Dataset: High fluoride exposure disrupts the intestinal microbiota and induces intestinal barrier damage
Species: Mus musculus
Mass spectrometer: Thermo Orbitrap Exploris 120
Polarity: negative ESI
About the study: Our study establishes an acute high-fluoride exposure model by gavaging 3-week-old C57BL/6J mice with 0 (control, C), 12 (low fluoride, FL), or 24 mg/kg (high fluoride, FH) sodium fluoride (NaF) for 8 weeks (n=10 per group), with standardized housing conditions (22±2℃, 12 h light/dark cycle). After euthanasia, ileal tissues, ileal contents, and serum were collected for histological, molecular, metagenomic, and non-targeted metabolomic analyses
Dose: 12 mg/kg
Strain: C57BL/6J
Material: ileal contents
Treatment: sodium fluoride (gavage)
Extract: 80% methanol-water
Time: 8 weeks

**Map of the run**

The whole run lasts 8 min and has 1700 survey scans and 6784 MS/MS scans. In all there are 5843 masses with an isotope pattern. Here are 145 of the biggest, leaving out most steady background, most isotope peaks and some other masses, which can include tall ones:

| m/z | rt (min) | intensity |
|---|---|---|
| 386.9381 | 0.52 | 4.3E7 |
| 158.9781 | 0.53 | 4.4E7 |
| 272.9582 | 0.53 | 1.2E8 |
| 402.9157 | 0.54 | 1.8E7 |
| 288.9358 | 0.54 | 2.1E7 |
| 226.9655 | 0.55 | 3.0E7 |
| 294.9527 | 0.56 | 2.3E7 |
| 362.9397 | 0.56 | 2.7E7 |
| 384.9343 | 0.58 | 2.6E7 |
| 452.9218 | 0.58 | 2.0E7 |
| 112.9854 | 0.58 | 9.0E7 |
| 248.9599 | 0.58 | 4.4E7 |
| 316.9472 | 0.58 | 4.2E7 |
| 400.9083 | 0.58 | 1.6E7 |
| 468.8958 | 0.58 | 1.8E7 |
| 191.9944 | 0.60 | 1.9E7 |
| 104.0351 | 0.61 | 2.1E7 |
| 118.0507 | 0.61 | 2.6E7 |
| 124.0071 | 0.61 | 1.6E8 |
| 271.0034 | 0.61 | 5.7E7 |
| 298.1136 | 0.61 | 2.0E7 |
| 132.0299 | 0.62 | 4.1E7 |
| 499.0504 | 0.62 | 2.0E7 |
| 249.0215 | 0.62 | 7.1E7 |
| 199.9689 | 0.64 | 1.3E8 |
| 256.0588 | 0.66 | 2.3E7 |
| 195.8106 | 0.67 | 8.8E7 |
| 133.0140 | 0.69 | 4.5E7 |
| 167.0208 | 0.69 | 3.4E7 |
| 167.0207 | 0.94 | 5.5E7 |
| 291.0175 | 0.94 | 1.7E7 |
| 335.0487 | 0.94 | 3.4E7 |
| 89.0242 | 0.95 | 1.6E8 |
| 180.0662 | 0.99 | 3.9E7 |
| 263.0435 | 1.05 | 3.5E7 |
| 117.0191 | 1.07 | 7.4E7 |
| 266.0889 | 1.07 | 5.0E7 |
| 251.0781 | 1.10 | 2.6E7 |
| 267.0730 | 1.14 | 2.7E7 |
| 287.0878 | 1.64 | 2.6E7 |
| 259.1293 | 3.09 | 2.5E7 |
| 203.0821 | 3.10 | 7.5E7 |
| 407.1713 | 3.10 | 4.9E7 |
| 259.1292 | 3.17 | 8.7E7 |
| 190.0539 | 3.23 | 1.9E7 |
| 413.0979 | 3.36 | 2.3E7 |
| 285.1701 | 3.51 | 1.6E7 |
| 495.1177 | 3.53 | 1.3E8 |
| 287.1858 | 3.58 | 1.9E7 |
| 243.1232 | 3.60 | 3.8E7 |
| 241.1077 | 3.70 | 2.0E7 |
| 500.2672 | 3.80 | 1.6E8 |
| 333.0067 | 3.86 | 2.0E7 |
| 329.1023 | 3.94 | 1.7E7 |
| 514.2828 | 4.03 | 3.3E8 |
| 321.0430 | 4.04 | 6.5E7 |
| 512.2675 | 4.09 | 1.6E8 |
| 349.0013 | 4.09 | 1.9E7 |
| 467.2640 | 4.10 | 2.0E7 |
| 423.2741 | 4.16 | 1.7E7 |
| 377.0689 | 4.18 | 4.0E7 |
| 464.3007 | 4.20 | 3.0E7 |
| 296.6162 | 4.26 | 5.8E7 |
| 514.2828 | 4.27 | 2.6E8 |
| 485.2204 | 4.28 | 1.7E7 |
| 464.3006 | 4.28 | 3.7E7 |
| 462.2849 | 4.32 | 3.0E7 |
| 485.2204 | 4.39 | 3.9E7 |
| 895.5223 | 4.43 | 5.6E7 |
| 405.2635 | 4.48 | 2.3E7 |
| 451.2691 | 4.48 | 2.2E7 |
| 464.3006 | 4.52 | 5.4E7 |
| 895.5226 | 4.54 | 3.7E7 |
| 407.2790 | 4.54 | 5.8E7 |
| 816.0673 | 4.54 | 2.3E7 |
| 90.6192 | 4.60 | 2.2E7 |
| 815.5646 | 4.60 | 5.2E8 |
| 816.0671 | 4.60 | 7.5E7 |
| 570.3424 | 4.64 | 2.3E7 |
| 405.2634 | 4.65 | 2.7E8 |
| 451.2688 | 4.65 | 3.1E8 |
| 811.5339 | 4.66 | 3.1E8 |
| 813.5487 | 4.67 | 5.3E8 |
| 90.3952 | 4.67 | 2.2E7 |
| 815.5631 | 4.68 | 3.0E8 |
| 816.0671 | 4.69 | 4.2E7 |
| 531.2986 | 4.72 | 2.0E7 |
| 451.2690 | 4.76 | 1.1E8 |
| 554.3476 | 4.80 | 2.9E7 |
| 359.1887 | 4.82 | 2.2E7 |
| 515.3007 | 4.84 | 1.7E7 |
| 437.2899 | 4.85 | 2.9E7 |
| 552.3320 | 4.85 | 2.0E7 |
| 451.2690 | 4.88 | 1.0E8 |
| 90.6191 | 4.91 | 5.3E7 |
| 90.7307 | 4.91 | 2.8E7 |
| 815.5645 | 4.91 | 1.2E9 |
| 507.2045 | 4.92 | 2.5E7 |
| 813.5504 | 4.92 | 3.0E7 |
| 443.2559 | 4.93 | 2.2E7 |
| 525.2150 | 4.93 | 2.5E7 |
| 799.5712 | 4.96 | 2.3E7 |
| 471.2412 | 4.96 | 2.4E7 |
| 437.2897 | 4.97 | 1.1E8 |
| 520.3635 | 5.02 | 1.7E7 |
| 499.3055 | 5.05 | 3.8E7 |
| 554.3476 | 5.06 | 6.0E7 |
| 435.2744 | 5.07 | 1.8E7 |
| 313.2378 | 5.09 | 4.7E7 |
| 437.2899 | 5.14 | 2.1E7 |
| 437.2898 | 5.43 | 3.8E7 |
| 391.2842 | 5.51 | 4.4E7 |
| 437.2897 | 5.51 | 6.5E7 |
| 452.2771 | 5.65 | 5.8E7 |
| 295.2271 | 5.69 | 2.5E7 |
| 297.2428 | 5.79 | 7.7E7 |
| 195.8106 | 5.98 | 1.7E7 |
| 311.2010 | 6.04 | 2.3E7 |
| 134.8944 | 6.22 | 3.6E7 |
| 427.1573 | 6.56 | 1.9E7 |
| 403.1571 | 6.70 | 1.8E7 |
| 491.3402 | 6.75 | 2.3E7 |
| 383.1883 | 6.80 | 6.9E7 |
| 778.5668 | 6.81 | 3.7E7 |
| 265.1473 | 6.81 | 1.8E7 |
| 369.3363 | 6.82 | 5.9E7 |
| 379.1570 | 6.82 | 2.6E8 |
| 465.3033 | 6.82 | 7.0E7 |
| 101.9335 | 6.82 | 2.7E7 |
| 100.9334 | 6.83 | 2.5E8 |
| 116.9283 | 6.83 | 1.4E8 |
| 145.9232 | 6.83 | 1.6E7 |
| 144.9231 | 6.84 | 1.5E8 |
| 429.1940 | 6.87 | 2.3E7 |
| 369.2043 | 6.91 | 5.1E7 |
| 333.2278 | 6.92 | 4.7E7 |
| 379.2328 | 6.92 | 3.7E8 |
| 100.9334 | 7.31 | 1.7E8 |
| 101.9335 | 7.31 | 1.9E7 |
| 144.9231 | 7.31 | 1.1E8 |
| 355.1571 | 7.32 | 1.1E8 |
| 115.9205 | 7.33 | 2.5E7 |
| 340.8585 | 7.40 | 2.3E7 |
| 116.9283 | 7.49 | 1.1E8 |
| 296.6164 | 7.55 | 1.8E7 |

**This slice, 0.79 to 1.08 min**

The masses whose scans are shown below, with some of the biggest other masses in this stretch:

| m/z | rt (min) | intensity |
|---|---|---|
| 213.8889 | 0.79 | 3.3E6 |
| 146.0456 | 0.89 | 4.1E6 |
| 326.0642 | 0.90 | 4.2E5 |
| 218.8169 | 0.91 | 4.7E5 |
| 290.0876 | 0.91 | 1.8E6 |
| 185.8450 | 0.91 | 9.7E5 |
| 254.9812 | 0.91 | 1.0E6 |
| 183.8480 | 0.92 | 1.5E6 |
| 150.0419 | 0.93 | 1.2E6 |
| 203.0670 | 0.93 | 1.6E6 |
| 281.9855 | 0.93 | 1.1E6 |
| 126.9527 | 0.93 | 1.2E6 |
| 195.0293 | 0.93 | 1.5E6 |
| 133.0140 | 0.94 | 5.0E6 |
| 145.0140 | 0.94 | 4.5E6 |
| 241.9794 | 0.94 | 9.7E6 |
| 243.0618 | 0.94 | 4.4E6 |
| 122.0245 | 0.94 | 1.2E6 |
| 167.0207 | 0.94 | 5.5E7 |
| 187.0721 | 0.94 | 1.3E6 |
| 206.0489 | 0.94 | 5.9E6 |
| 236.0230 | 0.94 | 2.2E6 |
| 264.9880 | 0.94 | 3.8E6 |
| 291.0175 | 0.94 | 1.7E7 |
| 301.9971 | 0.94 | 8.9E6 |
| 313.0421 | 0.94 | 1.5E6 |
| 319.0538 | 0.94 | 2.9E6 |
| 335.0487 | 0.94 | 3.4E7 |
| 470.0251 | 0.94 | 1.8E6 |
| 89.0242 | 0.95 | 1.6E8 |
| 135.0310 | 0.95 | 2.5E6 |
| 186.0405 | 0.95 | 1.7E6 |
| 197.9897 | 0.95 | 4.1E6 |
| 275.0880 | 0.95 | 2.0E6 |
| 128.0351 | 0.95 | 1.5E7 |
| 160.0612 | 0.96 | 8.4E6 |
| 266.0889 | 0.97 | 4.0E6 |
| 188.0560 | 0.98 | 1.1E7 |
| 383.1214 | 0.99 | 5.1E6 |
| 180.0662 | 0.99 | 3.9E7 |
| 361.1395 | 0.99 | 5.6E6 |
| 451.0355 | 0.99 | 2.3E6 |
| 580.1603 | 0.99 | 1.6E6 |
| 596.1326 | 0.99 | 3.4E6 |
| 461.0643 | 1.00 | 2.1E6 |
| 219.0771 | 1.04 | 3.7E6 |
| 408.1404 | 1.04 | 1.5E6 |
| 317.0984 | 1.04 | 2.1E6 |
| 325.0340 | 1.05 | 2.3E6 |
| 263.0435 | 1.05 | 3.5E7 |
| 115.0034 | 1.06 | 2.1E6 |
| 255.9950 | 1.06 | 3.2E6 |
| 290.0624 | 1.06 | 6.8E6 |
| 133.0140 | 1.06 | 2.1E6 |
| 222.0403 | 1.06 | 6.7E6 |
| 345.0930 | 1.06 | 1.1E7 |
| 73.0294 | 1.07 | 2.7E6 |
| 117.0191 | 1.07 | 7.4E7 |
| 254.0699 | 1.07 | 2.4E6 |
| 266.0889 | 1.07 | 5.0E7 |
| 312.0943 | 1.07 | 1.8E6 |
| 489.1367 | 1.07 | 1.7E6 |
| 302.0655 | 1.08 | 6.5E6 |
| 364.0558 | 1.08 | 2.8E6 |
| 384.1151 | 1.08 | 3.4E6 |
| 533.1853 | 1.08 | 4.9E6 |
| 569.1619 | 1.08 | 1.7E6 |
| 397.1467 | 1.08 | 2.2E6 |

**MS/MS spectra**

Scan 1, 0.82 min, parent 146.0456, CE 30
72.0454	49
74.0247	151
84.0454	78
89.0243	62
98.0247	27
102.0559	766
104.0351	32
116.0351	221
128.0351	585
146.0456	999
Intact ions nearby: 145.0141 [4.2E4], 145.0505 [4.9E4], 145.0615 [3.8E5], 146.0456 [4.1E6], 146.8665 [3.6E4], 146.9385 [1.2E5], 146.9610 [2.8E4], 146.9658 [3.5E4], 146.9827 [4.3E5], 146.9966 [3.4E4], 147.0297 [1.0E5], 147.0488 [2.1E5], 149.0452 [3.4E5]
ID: The ion is C5H8NO4-. Confidence 1.00.
Peaks: 146.0456 C5H8NO4- (precursor) | 128.0351 C5H6NO3- (loss of H2O) | 116.0351 C4H6NO3- (loss of CH2O) | 104.0351 C3H6NO3- (loss of C2H2O) | 102.0559 C4H8NO2- (loss of CO2) | 89.0243 C3H5O3- (loss of C2H3NO) | 84.0454 C4H6NO- (loss of CH2O3) | 74.0247 C2H4NO2- (loss of C3H4O2) | 72.0454 C3H6NO- (loss of C2H2O3)

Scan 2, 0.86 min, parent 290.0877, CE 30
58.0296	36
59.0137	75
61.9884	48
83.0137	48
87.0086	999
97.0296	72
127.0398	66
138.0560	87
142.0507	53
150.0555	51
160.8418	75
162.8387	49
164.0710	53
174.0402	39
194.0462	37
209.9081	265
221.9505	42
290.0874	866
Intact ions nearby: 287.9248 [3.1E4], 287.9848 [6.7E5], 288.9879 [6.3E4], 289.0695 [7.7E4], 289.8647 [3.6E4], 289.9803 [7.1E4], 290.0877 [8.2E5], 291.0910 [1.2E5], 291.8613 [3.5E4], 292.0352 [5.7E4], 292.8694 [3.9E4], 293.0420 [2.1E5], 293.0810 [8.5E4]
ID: Ion C11H16NO8-, likely [M-H]- of C11H17NO8; structure open. Confidence 0.98.
Ranked candidates for C11H17NO8 [M-H]-: 0.45 5-N-Acetyl-2-deoxy-2,3-didehydro-neuraminic acid, CC(=O)NC1C(O)C=C(C(=O)O)OC1C(O)C(O)CO | 0.18 CC(=O)NC1C2CC(O)(OC1C(O)C(O)CO)C(=O)O2 | 0.06 C=C(OC1C(O)C(CO)OC(O)C1NC(C)=O)C(=O)O | 0.03 CC(=O)NC(C1C=C(O)C(=O)O1)C(O)C(O)C(O)CO | 0.03 CC(=O)NC1C(O)CC2(O)OC1C(C(O)CO)OC2=O | 0.25 other
Peaks: 290.0874 C11H16NO8- (precursor) | 164.0710 C9H10NO2- | 150.0555 C8H8NO2- | 142.0507 C6H8NO3- | 138.0560 C7H8NO2- | 127.0398 C6H7O3- | 97.0296 C5H5O2- | 87.0086 C3H3O3- | 83.0137 C4H3O2- | 59.0137 C2H3O2-

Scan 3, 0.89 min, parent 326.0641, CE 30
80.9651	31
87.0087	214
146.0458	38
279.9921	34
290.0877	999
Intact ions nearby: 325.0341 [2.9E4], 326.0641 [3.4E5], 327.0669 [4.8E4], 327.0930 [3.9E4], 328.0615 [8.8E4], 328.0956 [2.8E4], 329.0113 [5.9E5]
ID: Elutes with scan 2, and together they fit one molecule, C11H17NO8, as [M-H]- there and [M+Cl]- here. That would make the ion C11H17ClNO8-.
Ranked candidates for C11H17NO8 [M+Cl]-: 0.47 5-N-Acetyl-2-deoxy-2,3-didehydro-neuraminic acid, CC(=O)NC1C(O)C=C(C(=O)O)OC1C(O)C(O)CO | 0.13 N-acetyl-2,7-anhydro-alpha-neuraminic acid, CC(=O)NC1C(O)CC2(C(=O)O)OC(C(O)CO)C1O2 | 0.07 CC(=O)NC1C2CC(O)(C(=O)O)OC1C(O)C(CO)O2 | 0.04 CC(=O)NC1C(O)CC2(O)OC1C(C(O)CO)OC2=O | 0.29 other
Peaks: 290.0877 C11H16NO8- (loss of HCl) | 87.0087 C3H3O3-

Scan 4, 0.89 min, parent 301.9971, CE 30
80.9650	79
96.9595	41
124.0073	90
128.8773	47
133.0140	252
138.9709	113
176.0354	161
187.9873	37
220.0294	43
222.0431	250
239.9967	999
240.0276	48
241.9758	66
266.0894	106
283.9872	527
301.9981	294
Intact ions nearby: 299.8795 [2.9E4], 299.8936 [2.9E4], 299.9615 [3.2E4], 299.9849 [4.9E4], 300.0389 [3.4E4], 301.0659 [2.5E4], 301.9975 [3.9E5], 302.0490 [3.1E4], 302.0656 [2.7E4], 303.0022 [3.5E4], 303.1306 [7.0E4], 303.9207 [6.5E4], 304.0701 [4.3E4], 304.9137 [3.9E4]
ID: Ion C10H8NO8S-, likely [M-H]- of C10H9NO8S; structure open. Confidence 0.96.
Ranked candidates for C10H9NO8S [M-H]-: 0.17 O=C(O)CC1(O)C(=O)Nc2ccc(OS(=O)(=O)O)cc21 (in silico) | 0.83 other
Peaks: 301.9981 C10H8NO8S- (precursor) | 283.9872 C10H6NO7S- (loss of H2O) | 239.9967 C9H6NO5S- (loss of CH2O3) | 176.0354 C9H6NO3- | 138.9709 C2H3O5S- | 133.0140 C4H5O5- | 96.9595 HO4S- | 80.9650 HO3S-

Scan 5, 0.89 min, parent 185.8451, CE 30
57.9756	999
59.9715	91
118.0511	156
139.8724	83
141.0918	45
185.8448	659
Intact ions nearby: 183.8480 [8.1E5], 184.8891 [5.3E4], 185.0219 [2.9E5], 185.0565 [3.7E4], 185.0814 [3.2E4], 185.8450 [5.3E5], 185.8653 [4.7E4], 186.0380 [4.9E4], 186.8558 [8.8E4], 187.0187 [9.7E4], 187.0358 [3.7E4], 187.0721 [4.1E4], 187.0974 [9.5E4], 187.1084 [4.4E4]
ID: Likely inorganic or metal-containing ion. Confidence 0.80.

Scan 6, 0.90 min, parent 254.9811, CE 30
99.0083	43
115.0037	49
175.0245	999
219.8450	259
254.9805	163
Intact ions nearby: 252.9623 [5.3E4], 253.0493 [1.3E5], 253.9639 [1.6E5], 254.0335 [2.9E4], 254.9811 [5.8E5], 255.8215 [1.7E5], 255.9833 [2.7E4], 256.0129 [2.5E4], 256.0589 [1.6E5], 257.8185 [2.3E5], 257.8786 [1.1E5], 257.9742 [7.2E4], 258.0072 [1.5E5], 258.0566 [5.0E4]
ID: Ion C6H7O9S-, likely [M-H]- of C6H8O9S; structure open. Confidence 0.95.
Ranked candidates for C6H8O9S [M-H]-: 0.26 ascorbic acid 2-sulfate, O=C1OC(C(O)CO)C(O)=C1OS(=O)(=O)O | 0.08 Ascorbic acid 3-sulfate, O=C1OC(C(O)CO)C(OS(=O)(=O)O)=C1O | 0.66 other
Peaks: 254.9805 C6H7O9S- (precursor) | 175.0245 C6H7O6- (loss of SO3) | 115.0037 C4H3O4- | 99.0083 C4H3O3-

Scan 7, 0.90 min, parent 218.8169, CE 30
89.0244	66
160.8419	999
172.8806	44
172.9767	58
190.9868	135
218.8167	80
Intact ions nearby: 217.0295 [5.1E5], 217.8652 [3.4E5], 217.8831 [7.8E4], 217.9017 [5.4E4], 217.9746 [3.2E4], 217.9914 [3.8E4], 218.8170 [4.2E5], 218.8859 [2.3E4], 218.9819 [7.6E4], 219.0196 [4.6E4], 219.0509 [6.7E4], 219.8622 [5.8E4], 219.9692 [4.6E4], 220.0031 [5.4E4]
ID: Likely inorganic or metal-containing ion. Confidence 0.80.

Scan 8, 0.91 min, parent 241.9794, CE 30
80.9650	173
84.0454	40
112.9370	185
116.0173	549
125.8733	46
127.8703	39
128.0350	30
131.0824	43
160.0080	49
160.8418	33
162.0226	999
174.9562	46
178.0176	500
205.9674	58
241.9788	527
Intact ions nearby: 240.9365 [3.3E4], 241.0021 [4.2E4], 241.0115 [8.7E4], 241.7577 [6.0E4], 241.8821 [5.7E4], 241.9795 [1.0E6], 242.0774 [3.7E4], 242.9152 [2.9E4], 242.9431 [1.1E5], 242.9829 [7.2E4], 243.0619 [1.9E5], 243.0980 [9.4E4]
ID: Ion C5H8NO6S2-, likely [M-H]- of C5H9NO6S2; structure open. Confidence 0.99.
Ranked candidates for C5H9NO6S2 [M-H]-: 0.22 CC(=O)NC(CSS(=O)(=O)O)C(=O)O (in silico) | 0.78 other
Peaks: 241.9788 C5H8NO6S2- (precursor) | 178.0176 C5H8NO4S- (loss of O2S) | 162.0226 C5H8NO3S- (loss of SO3) | 160.0080 C5H6NO3S- (loss of H2O3S) | 116.0173 C4H6NOS- | 112.9370 HO3S2- | 84.0454 C4H6NO- | 80.9650 HO3S-

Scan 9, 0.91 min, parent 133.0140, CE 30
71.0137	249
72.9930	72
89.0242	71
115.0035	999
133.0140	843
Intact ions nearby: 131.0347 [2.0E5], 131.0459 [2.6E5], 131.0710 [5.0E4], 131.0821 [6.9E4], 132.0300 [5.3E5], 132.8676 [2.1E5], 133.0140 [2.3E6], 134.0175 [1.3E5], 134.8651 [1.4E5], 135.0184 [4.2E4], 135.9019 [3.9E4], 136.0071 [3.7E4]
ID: Comes out with scan 4, which has this ion among its fragments, so it may be a piece broken off in the ion source. Going by this scan only: Neutral formula C4H6O5 ([M-H]-); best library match Malic acid, SMILES C(=O)(O)C(O)CC(=O)O.
Peaks: 133.0140 C4H5O5- (precursor) | 115.0035 C4H3O4- (loss of H2O) | 89.0242 C3H5O3- (loss of CO2) | 72.9930 C2HO3- (loss of C2H4O2) | 71.0137 C3H3O2- (loss of CH2O3)

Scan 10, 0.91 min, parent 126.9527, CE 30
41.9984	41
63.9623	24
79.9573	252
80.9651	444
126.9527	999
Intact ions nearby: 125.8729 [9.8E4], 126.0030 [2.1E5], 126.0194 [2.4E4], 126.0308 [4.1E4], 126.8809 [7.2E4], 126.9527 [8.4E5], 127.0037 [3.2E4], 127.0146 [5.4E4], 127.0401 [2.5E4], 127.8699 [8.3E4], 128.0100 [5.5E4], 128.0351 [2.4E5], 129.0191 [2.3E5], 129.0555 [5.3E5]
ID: Ion CH3O3S2-, likely [M-H]- of CH4O3S2; structure open. Confidence 0.99.
Ranked candidates for CH4O3S2 [M-H]-: 0.38 sulfanylmethanesulfonic acid, O=S(=O)(O)CS | 0.37 sulfosulfanylmethane, CSS(=O)(=O)O | 0.25 other
Peaks: 126.9527 CH3O3S2- (precursor) | 80.9651 HO3S- (loss of CH2S)

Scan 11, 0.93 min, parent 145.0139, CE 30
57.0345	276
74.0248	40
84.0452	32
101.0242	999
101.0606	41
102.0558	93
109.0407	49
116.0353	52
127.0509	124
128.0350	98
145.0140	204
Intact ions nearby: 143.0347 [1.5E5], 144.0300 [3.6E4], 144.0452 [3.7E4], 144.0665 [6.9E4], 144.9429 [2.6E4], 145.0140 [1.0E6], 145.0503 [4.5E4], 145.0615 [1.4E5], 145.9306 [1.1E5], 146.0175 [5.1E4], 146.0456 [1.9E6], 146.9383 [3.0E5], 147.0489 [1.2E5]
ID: Likely Alpha-ketoglutaric acid, O=C(O)CCC(=O)C(=O)O (C5H6O5, [M-H]-). Confidence 0.72.
Ranked candidates for C5H6O5 [M-H]-: 0.72 Alpha-ketoglutaric acid, O=C(O)CCC(=O)C(=O)O | 0.09 3-hydroxypent-2-enedioic acid, O=C(O)C=C(O)CC(=O)O | 0.19 other
Peaks: 145.0140 C5H5O5- (precursor) | 101.0242 C4H5O3- (loss of CO2) | 57.0345 C3H5O- (loss of C2O4)

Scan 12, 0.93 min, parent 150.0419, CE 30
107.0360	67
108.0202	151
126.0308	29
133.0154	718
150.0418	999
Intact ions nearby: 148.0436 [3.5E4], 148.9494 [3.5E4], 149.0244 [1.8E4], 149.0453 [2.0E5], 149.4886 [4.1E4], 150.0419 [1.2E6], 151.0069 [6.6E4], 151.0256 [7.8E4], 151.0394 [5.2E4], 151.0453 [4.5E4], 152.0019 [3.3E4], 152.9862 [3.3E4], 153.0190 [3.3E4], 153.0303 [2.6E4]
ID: The ion is C5H4N5O-. Confidence 1.00.
Peaks: 150.0418 C5H4N5O- (precursor) | 108.0202 C4H2N3O- (loss of CH2N2) | 107.0360 C4H3N4- (loss of HNCO)

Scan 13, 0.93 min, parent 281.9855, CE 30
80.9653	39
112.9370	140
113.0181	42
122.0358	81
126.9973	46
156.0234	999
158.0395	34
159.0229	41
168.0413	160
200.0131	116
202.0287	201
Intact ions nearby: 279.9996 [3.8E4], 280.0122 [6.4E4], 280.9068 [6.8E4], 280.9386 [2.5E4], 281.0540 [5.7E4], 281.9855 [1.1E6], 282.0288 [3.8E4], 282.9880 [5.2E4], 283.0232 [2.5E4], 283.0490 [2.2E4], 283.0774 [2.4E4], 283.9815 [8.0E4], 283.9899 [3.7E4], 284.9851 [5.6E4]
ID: Best ion formula, uncertain: C6H8N3O6S2-. Confidence 0.51.
Peaks: 202.0287 C6H8N3O3S- (loss of SO3) | 200.0131 C6H6N3O3S- (loss of H2O3S) | 168.0413 C6H6N3O3- | 159.0229 C5H7N2O2S- | 156.0234 C5H6N3OS- | 126.9973 C4H3N2OS- | 122.0358 C5H4N3O- | 113.0181 C4H5N2S- | 112.9370 HO3S2-

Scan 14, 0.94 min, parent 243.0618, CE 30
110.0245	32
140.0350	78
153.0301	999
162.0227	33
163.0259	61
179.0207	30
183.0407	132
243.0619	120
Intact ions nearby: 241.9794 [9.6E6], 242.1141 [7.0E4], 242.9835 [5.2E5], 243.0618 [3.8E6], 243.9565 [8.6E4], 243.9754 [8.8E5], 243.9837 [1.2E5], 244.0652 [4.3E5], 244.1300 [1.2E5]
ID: [M-H]- of Pseudouridine (C9H12N2O6); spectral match. c1(C2OC(CO)C(O)C2O)cnc(O)nc1O.
Peaks: 243.0619 C9H11N2O6- (precursor) | 183.0407 C7H7N2O4- (loss of C2H4O2) | 153.0301 C6H5N2O3- (loss of C3H6O3) | 140.0350 C6H6NO3- | 110.0245 C5H4NO2-

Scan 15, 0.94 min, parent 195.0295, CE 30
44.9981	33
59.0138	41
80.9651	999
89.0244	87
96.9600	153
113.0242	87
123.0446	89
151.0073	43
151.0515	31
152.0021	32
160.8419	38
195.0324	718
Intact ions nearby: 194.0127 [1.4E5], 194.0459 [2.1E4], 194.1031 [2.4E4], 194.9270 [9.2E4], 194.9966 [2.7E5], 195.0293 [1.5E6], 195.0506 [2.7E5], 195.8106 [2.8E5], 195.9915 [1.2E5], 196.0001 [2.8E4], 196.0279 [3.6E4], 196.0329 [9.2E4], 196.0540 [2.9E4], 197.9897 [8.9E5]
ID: No formula scored well. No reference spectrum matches.

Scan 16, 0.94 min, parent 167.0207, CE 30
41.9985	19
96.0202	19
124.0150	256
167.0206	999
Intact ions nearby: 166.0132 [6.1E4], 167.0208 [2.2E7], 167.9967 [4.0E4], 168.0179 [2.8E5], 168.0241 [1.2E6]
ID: The ion is C5H3N4O3-. Confidence 1.00.
Peaks: 167.0206 C5H3N4O3- (precursor) | 124.0150 C4H2N3O2- (loss of HNCO) | 96.0202 C3H2N3O- (loss of C2HNO2) | 41.9985 CNO-

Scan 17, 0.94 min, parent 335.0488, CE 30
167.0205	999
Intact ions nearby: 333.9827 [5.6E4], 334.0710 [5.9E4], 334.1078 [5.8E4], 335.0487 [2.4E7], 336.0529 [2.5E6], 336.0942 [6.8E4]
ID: The ion is C10H7N8O6-. Another ion of the same compound would help confirm this. Confidence 0.98.
Peaks: 167.0205 C5H3N4O3-

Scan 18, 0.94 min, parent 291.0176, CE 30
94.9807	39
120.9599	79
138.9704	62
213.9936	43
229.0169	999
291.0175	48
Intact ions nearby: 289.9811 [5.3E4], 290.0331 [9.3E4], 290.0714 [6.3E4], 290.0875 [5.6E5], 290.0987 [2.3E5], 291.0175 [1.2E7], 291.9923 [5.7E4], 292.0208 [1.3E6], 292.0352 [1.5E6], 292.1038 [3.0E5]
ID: Ion C10H11O8S-, likely [M-H]- of C10H12O8S; structure open. Confidence 0.92.
Ranked candidates for C10H12O8S [M-H]-: 0.20 COc1cc(C(O)C(C(=O)O)S(=O)(=O)O)ccc1O (in silico) | 0.80 other
Peaks: 291.0175 C10H11O8S- (precursor) | 229.0169 C9H9O5S- (loss of CH2O3) | 138.9704 C2H3O5S- | 120.9599 C2HO4S-

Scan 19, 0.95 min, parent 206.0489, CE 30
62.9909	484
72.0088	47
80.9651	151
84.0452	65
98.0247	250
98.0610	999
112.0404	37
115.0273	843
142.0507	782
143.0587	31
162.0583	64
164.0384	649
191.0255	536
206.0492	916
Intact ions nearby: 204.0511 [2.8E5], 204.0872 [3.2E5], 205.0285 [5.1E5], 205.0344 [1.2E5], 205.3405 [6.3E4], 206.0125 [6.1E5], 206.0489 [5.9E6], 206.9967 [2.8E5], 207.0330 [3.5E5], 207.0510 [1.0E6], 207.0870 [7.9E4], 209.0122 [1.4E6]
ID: The ion is C7H12NO4S-. Confidence 1.00.
Peaks: 206.0492 C7H12NO4S- (precursor) | 164.0384 C5H10NO3S- (loss of C2H2O) | 162.0583 C6H12NO2S- (loss of CO2) | 142.0507 C6H8NO3- (loss of CH4OS) | 98.0610 C5H8NO- | 98.0247 C4H4NO2- | 84.0452 C4H6NO- | 80.9651 HO3S- | 72.0088 C2H2NO2- | 62.9909 CH3OS-

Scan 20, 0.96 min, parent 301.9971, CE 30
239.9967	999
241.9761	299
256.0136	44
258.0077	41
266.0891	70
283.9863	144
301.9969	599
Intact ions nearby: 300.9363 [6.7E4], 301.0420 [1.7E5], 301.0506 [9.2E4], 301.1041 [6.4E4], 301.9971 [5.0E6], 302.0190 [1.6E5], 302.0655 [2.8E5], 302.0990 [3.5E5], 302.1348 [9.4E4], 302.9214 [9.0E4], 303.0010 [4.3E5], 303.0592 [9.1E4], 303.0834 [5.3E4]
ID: The ion is C10H8NO8S-. Confidence 1.00.
Peaks: 301.9969 C10H8NO8S- (precursor) | 283.9863 C10H6NO7S- (loss of H2O) | 258.0077 C9H8NO6S- (loss of CO2) | 239.9967 C9H6NO5S- (loss of CH2O3)

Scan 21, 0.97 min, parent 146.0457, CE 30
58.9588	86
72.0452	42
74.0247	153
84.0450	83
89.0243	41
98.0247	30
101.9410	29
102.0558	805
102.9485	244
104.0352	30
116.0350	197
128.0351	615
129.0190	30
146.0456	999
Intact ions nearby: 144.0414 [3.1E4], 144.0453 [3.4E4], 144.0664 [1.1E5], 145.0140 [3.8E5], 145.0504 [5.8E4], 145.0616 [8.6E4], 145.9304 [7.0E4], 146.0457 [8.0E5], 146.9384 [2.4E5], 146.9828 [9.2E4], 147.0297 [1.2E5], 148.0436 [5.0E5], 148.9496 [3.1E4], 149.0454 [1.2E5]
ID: The ion is C5H8NO4-. Possibly formed in the source. Confidence 1.00.
Peaks: 146.0456 C5H8NO4- (precursor) | 128.0351 C5H6NO3- (loss of H2O) | 116.0350 C4H6NO3- (loss of CH2O) | 102.0558 C4H8NO2- (loss of CO2) | 89.0243 C3H5O3- (loss of C2H3NO) | 84.0450 C4H6NO- (loss of CH2O3) | 74.0247 C2H4NO2- (loss of C3H4O2) | 72.0452 C3H6NO- (loss of C2H2O3)

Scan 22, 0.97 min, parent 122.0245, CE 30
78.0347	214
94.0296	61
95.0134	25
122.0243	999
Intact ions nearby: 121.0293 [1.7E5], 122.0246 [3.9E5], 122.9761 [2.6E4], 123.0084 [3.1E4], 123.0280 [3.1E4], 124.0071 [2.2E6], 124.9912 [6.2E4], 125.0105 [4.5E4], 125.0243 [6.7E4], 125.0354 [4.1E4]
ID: Ion C6H4NO2-, likely [M-H]- of C6H5NO2; structure open. Confidence 0.98.
Ranked candidates for C6H5NO2 [M-H]-: 0.36 nicotinic acid, O=C(O)c1cccnc1 | 0.06 Isonicotinic acid, O=C(O)c1ccncc1 | 0.04 3,4-didehydro-1,2-dihydropyridine-6-carboxylic acid, O=C(O)C1=CC#CCN1 | 0.54 other
Peaks: 122.0243 C6H4NO2- (precursor) | 95.0134 C5H3O2- (loss of HCN) | 94.0296 C5H4NO- (loss of CO) | 78.0347 C5H4N- (loss of CO2)

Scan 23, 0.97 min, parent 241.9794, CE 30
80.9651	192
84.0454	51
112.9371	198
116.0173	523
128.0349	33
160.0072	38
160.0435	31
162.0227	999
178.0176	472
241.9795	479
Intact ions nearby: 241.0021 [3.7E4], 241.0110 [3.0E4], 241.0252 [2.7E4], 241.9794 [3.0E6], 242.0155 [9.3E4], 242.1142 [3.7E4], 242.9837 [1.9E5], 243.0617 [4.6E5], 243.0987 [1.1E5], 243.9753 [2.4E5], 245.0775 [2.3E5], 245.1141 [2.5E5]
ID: The ion is C5H8NO6S2-. Confidence 1.00.
Peaks: 241.9795 C5H8NO6S2- (precursor) | 178.0176 C5H8NO4S- (loss of O2S) | 162.0227 C5H8NO3S- (loss of SO3) | 116.0173 C4H6NOS- | 112.9371 HO3S2- | 84.0454 C4H6NO- | 80.9651 HO3S-

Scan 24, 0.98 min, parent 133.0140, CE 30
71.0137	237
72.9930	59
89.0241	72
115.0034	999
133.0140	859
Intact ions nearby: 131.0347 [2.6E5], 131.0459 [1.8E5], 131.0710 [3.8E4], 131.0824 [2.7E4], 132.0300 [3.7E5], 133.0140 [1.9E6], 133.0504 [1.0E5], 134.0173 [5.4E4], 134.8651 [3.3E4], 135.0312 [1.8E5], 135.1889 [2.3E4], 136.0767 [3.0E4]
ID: Elutes with scan 4, which has this ion among its fragments, so it may be a piece formed before the scan. Without that clue: [M-H]- of Malic acid (C4H6O5); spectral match. O=C(O)CC(O)C(=O)O.
Peaks: 133.0140 C4H5O5- (precursor) | 115.0034 C4H3O4- (loss of H2O) | 89.0241 C3H5O3- (loss of CO2) | 72.9930 C2HO3- (loss of C2H4O2) | 71.0137 C3H3O2- (loss of CH2O3)

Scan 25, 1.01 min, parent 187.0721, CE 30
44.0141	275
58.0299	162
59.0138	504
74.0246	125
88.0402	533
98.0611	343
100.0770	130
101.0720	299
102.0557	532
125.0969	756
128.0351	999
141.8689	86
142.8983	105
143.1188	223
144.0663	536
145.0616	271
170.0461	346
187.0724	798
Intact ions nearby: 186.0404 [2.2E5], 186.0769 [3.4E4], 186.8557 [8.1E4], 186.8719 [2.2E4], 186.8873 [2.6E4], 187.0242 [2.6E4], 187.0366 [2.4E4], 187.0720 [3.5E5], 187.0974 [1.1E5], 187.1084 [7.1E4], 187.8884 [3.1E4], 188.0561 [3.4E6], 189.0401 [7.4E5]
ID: [M-H]- of C7H12N2O4; probably Aceglutamide, CC(=O)NC(CCC(N)=O)C(=O)O or a near isomer. Confidence 0.77. Likely class: Carboxylic acids and derivatives. The spectrum may be mixed.
Ranked candidates for C7H12N2O4 [M-H]-: 0.42 Aceglutamide, CC(=O)NC(CCC(N)=O)C(=O)O | 0.04 2-(methyliminomethylamino)pentanedioic acid, CN=CNC(CCC(=O)O)C(=O)O | 0.54 other
Peaks: 187.0724 C7H11N2O4- (precursor) | 170.0461 C7H8NO4- (loss of NH3) | 145.0616 C5H9N2O3- (loss of C2H2O) | 144.0663 C6H10NO3- (loss of HNCO) | 128.0351 C5H6NO3- (loss of C2H5NO) | 102.0557 C4H8NO2- (loss of C3H3NO2) | 101.0720 C4H9N2O- (loss of C3H2O3) | 100.0770 C5H10NO- (loss of C2HNO3) | 98.0611 C5H8NO- (loss of C2H3NO3) | 88.0402 C3H6NO2- (loss of C4H5NO2) | 74.0246 C2H4NO2- | 59.0138 C2H3O2- | 58.0299 C2H4NO- | 44.0141 CH2NO-

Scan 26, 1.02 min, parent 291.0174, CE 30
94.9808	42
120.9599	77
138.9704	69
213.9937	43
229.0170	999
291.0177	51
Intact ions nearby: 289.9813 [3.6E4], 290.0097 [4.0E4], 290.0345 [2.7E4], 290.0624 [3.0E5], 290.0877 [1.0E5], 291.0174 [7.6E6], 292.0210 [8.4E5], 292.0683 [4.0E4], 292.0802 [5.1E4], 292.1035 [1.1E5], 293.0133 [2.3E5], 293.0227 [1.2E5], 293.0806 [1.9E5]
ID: Ion C10H11O8S-, likely [M-H]- of C10H12O8S; structure open. Confidence 0.92.
Ranked candidates for C10H12O8S [M-H]-: 0.20 COc1cc(C(O)C(C(=O)O)S(=O)(=O)O)ccc1O (in silico) | 0.80 other
Peaks: 291.0177 C10H11O8S- (precursor) | 229.0170 C9H9O5S- (loss of CH2O3) | 138.9704 C2H3O5S- | 120.9599 C2HO4S- | 94.9808 CH3O3S-

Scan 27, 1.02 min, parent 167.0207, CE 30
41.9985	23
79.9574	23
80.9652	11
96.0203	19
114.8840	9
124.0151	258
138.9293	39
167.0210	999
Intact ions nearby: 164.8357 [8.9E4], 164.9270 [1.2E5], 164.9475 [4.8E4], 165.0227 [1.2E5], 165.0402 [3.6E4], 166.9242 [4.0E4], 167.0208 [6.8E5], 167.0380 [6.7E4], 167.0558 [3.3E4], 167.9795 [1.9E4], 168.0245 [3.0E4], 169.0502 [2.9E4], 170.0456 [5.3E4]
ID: Comes out with scan 17, whose fragments include this mass, so it may be a piece broken off in the ion source. Without that clue: C5H4N4O3, seen as [M-H]-; assigned to Uric acid, O=c1[nH]c(=O)c2[nH]c(O)nc2[nH]1. Confidence 0.92.
Ranked candidates for C5H4N4O3 [M-H]-: 0.92 Uric acid, O=c1[nH]c(=O)c2[nH]c(O)nc2[nH]1 | 0.08 other
Peaks: 167.0210 C5H3N4O3- (precursor) | 124.0151 C4H2N3O2- (loss of HNCO) | 96.0203 C3H2N3O- (loss of C2HNO2) | 41.9985 CNO- cyanate

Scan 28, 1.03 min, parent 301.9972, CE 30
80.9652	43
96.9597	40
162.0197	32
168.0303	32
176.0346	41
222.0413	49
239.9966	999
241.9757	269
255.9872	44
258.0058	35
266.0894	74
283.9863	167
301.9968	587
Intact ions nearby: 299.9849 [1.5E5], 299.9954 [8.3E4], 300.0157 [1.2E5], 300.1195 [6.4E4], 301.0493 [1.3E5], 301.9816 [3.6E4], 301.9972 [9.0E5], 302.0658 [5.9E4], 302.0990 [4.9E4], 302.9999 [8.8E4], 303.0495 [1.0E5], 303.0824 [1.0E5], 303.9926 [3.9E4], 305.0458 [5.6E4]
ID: The ion is C10H8NO8S-. Confidence 1.00.
Peaks: 301.9968 C10H8NO8S- (precursor) | 283.9863 C10H6NO7S- (loss of H2O) | 239.9966 C9H6NO5S- (loss of CH2O3) | 222.0413 C10H8NO5- (loss of SO3) | 176.0346 C9H6NO3- | 96.9597 HO4S- | 80.9652 HO3S-

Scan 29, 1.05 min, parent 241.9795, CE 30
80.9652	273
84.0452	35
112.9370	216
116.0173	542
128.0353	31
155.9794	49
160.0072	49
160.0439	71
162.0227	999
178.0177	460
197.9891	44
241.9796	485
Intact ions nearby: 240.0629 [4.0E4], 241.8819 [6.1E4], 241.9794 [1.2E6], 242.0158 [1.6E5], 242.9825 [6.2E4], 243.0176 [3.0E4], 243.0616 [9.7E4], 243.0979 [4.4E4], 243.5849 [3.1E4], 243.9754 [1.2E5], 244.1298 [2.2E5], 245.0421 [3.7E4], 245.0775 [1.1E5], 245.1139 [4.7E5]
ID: The ion is C5H8NO6S2-. Confidence 1.00.
Peaks: 241.9796 C5H8NO6S2- (precursor) | 197.9891 C4H8NO4S2- (loss of CO2) | 178.0177 C5H8NO4S- (loss of O2S) | 162.0227 C5H8NO3S- (loss of SO3) | 160.0072 C5H6NO3S- (loss of H2O3S) | 155.9794 C2H6NO3S2- (loss of C3H2O3) | 116.0173 C4H6NOS- | 112.9370 HO3S2- | 80.9652 HO3S-

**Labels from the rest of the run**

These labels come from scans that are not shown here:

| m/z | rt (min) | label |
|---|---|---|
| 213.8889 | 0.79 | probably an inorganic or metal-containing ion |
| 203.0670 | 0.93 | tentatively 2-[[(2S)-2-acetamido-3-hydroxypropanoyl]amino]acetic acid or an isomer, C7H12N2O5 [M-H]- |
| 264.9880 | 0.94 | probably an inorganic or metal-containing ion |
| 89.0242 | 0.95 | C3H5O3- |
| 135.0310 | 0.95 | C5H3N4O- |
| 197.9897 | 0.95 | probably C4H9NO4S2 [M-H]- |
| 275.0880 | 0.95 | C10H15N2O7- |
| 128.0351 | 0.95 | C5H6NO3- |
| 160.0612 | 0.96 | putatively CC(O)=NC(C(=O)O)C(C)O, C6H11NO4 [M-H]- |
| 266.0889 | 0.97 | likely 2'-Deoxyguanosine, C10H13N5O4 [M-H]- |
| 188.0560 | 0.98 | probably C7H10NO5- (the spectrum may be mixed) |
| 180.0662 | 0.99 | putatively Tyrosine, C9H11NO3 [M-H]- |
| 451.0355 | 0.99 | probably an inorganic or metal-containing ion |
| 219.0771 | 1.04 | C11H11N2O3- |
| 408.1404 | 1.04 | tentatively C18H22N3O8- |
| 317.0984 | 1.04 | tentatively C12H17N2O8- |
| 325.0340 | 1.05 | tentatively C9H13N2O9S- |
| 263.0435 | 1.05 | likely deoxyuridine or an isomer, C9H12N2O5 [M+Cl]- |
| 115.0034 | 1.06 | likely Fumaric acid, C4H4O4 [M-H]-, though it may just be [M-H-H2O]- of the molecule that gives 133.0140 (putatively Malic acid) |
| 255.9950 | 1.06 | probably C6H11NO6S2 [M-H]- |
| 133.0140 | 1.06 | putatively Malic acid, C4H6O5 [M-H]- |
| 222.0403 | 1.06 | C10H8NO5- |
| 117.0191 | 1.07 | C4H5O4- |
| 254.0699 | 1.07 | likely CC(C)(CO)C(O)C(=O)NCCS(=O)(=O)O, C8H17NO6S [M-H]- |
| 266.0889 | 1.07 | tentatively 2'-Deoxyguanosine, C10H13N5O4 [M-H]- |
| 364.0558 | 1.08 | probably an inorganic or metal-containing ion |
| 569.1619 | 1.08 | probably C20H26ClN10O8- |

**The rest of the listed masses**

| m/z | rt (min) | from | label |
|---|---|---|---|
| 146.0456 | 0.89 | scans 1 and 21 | C5H8NO4- |
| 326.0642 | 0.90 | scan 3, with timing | probably [M+Cl]- of the molecule that gives 290.0876 (C11H17NO8) |
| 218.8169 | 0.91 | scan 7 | probably an inorganic or metal-containing ion |
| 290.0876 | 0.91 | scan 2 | probably C11H17NO8 [M-H]- |
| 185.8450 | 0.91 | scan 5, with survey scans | probably an isotope peak of 183.8480 |
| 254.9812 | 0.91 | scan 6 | probably C6H8O9S [M-H]- |
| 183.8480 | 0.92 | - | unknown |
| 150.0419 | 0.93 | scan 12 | C5H4N5O- |
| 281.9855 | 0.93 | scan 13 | tentatively C6H8N3O6S2- |
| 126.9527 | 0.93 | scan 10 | probably CH4O3S2 [M-H]- |
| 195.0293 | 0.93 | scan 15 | unknown |
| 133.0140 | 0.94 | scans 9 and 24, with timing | putatively Malic acid, C4H6O5 [M-H]-, though it may just be an in-source fragment of the molecule that gives 301.9971 (C10H9NO8S) |
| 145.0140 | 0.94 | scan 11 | likely Alpha-ketoglutaric acid, C5H6O5 [M-H]- |
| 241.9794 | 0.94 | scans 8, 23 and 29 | probably C5H9NO6S2 [M-H]- |
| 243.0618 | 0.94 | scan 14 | putatively Pseudouridine, C9H12N2O6 [M-H]- |
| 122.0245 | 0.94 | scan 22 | probably C6H5NO2 [M-H]- |
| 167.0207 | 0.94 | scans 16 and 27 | Uric acid, C5H4N4O3 [M-H]- |
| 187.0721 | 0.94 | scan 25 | likely Aceglutamide or an isomer, C7H12N2O4 [M-H]- (the spectrum may be mixed) |
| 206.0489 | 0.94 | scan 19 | C7H12NO4S- |
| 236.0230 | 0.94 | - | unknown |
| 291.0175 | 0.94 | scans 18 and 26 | probably C10H12O8S [M-H]- |
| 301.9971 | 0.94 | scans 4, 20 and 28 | probably C10H9NO8S [M-H]- |
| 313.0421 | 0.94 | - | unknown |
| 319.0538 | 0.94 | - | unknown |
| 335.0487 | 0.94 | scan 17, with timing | probably [2M-H]- of the molecule that gives 167.0207 (Uric acid) |
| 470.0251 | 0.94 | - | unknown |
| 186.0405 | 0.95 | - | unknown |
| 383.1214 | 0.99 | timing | probably [2M+Na-2H]- of the molecule that gives 180.0662 (putatively Tyrosine) |
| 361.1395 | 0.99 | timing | probably [2M-H]- of the molecule that gives 180.0662 (putatively Tyrosine) |
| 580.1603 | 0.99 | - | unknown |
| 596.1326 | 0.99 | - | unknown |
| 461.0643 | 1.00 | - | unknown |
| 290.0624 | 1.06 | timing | probably [M+NO3]- of the molecule that gives 263.0435 (likely deoxyuridine or an isomer) |
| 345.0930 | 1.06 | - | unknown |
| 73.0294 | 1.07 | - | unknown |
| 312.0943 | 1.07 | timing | probably [M+HCOO]- of the molecule that gives 266.0889 (tentatively 2'-Deoxyguanosine) |
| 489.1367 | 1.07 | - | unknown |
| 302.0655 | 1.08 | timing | probably [M+Cl]- of the molecule that gives 266.0889 (tentatively 2'-Deoxyguanosine) |
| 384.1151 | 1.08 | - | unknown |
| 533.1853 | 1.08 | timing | probably [2M-H]- of the molecule that gives 266.0889 (tentatively 2'-Deoxyguanosine) |
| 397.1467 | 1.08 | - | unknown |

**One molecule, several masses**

- At 0.91 min, 2 masses probably come from one molecule, C11H17NO8: 290.0876 [M-H]- and 326.0642 [M+Cl]-.
- At 0.94 min, 2 masses probably come from one molecule, Uric acid (C5H4N4O3): 167.0207 [M-H]- and 335.0487 [2M-H]-.
- At 0.99 min, 3 masses probably come from one molecule, putatively Tyrosine (C9H11NO3): 180.0662 [M-H]-, 361.1395 [2M-H]- and 383.1214 [2M+Na-2H]-.
- At 1.05 min, 2 masses probably come from one molecule, likely deoxyuridine or an isomer (C9H12N2O5): 263.0435 [M+Cl]- and 290.0624 [M+NO3]-.
- At 1.07 min, 4 masses probably come from one molecule, tentatively 2'-Deoxyguanosine (C10H13N5O4): 266.0889 [M-H]-, 312.0943 [M+HCOO]-, 302.0655 [M+Cl]- and 533.1853 [2M-H]-.